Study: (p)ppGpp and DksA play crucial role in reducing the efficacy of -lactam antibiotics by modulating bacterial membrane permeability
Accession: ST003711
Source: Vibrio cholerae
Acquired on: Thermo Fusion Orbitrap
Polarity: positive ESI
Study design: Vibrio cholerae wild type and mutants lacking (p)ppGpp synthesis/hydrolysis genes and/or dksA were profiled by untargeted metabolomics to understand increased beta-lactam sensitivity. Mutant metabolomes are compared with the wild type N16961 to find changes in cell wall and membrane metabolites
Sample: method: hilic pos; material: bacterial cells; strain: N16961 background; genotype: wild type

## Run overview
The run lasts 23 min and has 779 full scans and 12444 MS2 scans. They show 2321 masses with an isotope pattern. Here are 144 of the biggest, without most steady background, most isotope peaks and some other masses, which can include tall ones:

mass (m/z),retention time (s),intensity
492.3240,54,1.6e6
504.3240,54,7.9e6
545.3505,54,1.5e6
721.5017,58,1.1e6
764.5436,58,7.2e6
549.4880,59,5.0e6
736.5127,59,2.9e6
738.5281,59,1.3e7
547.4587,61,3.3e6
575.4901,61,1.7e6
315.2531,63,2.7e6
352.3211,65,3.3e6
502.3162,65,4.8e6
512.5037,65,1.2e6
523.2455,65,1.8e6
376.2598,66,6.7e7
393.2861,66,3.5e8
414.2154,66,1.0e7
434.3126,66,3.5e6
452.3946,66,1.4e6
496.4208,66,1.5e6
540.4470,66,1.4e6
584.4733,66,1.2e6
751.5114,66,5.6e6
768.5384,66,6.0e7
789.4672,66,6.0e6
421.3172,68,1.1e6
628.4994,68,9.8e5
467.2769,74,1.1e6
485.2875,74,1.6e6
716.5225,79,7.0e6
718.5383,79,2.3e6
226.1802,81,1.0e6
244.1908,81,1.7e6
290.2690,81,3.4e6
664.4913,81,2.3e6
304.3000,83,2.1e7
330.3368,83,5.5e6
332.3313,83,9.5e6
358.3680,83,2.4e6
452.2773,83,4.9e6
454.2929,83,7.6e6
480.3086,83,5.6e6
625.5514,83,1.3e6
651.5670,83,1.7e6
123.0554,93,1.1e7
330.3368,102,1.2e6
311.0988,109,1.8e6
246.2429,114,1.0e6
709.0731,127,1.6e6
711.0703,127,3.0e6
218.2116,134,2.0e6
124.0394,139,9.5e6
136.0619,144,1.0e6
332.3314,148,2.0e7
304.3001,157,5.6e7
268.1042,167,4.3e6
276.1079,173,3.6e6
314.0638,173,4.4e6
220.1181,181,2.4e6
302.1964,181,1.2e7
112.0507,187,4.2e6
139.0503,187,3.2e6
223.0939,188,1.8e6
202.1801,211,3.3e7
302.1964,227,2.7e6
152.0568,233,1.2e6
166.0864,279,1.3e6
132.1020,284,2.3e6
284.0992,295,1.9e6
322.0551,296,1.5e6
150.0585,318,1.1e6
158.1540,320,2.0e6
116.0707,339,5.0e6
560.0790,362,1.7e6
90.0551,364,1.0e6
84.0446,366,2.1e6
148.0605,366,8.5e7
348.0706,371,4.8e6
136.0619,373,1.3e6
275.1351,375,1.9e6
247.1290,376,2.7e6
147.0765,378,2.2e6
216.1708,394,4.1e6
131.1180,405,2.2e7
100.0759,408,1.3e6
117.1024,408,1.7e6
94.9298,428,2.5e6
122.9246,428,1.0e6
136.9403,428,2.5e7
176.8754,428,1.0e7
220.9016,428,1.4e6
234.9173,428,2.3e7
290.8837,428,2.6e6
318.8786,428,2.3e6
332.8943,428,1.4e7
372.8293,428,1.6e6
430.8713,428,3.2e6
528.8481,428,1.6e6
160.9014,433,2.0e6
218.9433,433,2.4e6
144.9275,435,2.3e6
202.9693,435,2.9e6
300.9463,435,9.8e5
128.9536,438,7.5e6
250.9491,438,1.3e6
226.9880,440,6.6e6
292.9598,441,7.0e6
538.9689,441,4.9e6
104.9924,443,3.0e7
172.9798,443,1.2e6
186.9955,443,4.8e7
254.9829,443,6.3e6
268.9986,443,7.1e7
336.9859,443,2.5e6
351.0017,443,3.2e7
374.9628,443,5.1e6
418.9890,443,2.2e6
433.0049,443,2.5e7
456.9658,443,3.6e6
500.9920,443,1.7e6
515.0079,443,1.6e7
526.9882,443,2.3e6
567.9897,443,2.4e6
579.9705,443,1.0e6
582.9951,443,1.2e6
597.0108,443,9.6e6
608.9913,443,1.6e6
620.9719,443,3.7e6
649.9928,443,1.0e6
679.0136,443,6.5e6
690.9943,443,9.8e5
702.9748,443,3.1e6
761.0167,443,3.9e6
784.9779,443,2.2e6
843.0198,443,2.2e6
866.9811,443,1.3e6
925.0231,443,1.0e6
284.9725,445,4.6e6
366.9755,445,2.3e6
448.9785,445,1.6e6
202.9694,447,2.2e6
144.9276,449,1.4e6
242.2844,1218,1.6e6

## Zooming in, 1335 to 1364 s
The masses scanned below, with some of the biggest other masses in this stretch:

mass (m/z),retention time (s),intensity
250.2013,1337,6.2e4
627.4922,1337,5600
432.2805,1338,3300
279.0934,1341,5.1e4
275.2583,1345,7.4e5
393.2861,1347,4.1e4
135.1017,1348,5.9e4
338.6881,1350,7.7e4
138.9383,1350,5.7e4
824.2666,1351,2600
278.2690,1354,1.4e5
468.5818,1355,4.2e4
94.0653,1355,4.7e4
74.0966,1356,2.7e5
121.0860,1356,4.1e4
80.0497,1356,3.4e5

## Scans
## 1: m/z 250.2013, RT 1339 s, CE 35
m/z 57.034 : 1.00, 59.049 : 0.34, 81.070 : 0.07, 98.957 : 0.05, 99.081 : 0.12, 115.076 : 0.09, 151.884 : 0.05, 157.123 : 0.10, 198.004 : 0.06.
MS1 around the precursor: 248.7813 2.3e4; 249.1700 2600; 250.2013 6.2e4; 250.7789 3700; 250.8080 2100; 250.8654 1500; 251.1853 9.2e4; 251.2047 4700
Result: Best ion formula, uncertain: C12H28NO4+. (p = 0.67).
Peak formulas, by exact mass: m/z 157.123 C9H17O2+; m/z 115.076 C6H11O2+; m/z 99.081 C6H11O+; m/z 81.070 C6H9+; m/z 59.049 C3H7O+; m/z 57.034 C3H5O+

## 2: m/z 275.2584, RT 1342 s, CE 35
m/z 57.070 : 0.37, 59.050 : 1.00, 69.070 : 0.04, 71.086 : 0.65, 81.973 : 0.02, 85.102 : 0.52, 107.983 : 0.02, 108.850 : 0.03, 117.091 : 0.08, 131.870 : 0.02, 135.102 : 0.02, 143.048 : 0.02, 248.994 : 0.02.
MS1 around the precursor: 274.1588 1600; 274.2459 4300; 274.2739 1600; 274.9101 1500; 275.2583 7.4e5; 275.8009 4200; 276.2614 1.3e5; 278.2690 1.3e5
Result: Ion C16H35O3+, likely [M+H]+ of C16H34O3; structure open. (p = 0.99).
Possible structures for C16H34O3 [M+H]+ (probability): 1-(1-decoxypropan-2-yloxy)propan-2-ol, CCCCCCCCCCOCC(C)OCC(C)O (0.11); CC(C)CCCC(C)CCOCC(C)OCC(C)O (in silico) (0.08); other (0.81)
Peak formulas, by exact mass: m/z 117.091 C6H13O2+; m/z 85.102 C6H13+; m/z 71.086 C5H11+; m/z 69.070 C5H9+; m/z 59.050 C3H7O+; m/z 57.070 C4H9+

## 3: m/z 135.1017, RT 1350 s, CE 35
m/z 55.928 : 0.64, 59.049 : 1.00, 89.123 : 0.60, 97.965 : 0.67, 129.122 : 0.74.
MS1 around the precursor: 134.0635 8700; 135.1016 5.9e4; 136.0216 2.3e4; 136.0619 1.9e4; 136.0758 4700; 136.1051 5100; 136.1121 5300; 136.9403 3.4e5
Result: Ion C6H15O3+, likely [M+H]+ of C6H14O3; structure open. Much of the strong signal is not assigned to this ion.

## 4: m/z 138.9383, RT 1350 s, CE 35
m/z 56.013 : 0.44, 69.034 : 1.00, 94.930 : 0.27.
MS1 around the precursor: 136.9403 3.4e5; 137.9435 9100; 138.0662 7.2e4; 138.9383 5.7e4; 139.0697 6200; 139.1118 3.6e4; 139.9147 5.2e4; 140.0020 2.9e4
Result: Best ion formula, uncertain: C4HClNaS+. This scan alone may not settle the call. Much of the strong signal is not assigned to this ion. The spectrum may be mixed.

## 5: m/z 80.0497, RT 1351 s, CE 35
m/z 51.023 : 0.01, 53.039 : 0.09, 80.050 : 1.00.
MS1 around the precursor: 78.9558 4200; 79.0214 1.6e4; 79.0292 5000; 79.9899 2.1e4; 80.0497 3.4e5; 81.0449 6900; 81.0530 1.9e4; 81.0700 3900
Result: Composition C5H6N+; not identified further. (p = 0.99).
Peak formulas, by exact mass: m/z 80.050 C5H6N+ precursor; m/z 53.039 C4H5+ (loss of HCN); m/z 51.023 C4H3+ (loss of CH3N)

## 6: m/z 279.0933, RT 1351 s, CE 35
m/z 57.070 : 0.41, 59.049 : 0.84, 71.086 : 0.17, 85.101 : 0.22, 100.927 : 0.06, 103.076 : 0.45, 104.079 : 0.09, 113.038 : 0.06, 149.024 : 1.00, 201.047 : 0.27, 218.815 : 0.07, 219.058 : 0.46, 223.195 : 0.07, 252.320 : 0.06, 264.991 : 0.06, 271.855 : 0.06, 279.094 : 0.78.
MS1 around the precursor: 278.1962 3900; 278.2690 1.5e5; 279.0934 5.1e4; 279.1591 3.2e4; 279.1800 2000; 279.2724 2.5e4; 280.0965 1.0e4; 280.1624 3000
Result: Best ion formula, uncertain: C18H16OP+. The spectrum may be mixed.

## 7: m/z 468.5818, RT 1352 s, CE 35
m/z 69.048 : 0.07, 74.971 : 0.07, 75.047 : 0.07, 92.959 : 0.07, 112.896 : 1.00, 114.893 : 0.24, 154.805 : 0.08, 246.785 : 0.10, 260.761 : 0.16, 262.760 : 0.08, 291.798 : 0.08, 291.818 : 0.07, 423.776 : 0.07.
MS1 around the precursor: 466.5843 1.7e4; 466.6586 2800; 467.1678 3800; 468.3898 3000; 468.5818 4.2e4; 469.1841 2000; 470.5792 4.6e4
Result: Reads as inorganic or metal-containing ion. (p = 0.80)

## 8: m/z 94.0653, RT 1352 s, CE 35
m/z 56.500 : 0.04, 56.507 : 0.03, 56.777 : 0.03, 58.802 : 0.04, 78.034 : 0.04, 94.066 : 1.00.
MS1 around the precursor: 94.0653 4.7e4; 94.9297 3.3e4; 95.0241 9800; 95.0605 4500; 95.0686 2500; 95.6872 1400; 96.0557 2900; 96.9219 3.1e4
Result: Composition C6H8N+; not identified further. This scan alone may not settle the call.

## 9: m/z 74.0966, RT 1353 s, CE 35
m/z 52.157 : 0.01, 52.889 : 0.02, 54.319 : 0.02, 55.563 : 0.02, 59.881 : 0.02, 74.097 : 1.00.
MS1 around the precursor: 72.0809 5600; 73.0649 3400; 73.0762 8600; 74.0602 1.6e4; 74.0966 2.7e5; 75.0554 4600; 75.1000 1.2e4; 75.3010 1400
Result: Best ion formula, uncertain: C4H12N+. This scan alone may not settle the call.

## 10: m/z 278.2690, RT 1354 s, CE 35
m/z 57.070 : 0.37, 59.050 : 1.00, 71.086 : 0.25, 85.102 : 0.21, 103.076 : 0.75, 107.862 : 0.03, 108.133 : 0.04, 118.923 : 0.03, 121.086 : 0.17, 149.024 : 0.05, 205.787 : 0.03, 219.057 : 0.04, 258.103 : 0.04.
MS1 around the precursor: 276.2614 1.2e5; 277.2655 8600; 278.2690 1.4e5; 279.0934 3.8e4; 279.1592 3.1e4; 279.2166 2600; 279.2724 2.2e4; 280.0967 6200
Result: [M+NH4]+ of C15H32O3; a weak lead is 1-[2-(2-methoxyethoxy)ethoxy]decane, CCCCCCCCCCOCCOCCOC or something close to it. (p = 0.52). Likely class: Organooxygen compounds.
Peak formulas, by exact mass: m/z 121.086 C5H13O3+; m/z 103.076 C5H11O2+; m/z 85.102 C6H13+; m/z 71.086 C5H11+; m/z 59.050 C3H7O+; m/z 57.070 C4H9+

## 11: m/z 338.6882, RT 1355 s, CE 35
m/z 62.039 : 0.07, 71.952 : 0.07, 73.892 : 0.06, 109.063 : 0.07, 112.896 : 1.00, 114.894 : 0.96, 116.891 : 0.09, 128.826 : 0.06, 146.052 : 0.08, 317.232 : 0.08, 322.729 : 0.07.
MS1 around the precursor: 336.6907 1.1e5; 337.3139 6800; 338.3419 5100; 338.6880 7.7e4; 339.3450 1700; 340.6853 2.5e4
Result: Reads as inorganic or metal-containing ion. This scan alone may not settle the call. (p = 0.78)

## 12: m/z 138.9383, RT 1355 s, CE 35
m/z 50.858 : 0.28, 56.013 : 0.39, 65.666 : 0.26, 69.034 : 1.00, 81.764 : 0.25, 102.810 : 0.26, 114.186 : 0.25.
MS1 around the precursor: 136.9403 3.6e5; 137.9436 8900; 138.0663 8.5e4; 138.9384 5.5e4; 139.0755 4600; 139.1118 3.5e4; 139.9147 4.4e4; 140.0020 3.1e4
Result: Best ion formula, uncertain: C4HClNaS+. This scan alone may not settle the call. Much of the strong signal is not assigned to this ion. The spectrum may be mixed.

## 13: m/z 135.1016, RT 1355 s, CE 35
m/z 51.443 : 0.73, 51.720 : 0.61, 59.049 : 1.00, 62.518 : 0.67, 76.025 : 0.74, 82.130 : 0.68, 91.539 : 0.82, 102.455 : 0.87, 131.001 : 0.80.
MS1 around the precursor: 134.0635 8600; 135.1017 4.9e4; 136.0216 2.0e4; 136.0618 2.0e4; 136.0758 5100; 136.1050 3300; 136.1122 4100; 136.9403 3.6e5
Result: Ion C6H15O3+, likely [M+H]+ of C6H14O3; structure open. Much of the strong signal is not assigned to this ion.

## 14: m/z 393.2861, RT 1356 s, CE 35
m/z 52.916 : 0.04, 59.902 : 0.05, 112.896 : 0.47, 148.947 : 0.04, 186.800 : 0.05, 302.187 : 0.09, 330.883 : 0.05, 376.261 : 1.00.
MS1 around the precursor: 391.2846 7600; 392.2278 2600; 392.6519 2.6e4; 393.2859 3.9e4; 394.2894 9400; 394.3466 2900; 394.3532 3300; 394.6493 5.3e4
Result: Best ion formula, uncertain: C21H37N4O3+. This scan alone may not settle the call. (p = 0.72).
Peak formulas, by exact mass: m/z 376.261 C21H34N3O3+ (loss of NH3)

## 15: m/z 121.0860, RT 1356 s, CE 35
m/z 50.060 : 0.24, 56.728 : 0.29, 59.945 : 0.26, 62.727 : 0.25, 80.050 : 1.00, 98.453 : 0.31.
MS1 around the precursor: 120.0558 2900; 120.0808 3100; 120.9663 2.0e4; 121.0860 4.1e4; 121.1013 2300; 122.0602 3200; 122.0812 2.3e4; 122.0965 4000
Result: Best ion formula, uncertain: C5H13O3+. Much of the strong signal is not assigned to this ion.

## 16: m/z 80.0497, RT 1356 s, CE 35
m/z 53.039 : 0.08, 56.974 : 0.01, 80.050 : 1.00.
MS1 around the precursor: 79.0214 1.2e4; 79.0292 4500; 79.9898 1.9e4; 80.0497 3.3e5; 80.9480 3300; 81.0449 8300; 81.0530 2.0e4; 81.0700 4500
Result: Composition C5H6N+; not identified further. This scan alone may not settle the call. (p = 0.98).
Peak formulas, by exact mass: m/z 80.050 C5H6N+ precursor; m/z 53.039 C4H5+ (loss of HCN)

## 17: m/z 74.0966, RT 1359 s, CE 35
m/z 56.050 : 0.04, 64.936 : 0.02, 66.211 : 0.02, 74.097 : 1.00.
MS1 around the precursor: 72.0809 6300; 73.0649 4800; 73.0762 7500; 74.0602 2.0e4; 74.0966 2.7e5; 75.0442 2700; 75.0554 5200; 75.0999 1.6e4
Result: Best ion formula, uncertain: C4H12N+. This scan alone may not settle the call.

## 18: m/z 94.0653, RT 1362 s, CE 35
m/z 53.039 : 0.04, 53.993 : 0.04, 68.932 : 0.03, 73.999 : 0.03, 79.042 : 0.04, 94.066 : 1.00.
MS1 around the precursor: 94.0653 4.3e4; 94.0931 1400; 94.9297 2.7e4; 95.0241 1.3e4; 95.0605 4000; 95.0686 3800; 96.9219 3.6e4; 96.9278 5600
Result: Composition C6H8N+; not identified further.

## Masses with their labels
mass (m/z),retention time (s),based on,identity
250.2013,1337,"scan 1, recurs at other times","tentatively C12H28NO4+ (perhaps background, or a peak's tail)"
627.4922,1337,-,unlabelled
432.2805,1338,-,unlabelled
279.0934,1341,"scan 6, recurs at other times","tentatively C18H16OP+ (the spectrum may be mixed) (perhaps background, or a peak's tail)"
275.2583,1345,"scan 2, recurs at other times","probably C16H34O3 [M+H]+ (perhaps background, or a peak's tail)"
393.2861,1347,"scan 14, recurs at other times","tentatively C21H37N4O3+ (perhaps background, or a peak's tail)"
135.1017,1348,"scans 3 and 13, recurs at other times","probably C6H14O3 [M+H]+ (the spectrum may be mixed) (perhaps background, or a peak's tail)"
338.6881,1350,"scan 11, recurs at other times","probably an inorganic or metal-containing ion (perhaps background, or a peak's tail)"
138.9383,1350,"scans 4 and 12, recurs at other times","tentatively C4HClNaS+ (the spectrum may be mixed) (perhaps background, or a peak's tail)"
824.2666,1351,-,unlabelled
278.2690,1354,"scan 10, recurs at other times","tentatively 1-[2-(2-methoxyethoxy)ethoxy]decane or an isomer, C15H32O3 [M+NH4]+, usually a lab contaminant (perhaps background, or a peak's tail)"
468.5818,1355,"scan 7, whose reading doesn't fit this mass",unlabelled
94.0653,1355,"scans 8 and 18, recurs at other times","probably C6H8N+ (perhaps background, or a peak's tail)"
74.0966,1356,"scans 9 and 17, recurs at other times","tentatively C4H12N+ (perhaps background, or a peak's tail)"
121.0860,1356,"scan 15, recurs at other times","tentatively C5H13O3+ (the spectrum may be mixed) (perhaps background, or a peak's tail)"
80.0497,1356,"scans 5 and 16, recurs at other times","C5H6N+ (perhaps background, or a peak's tail)"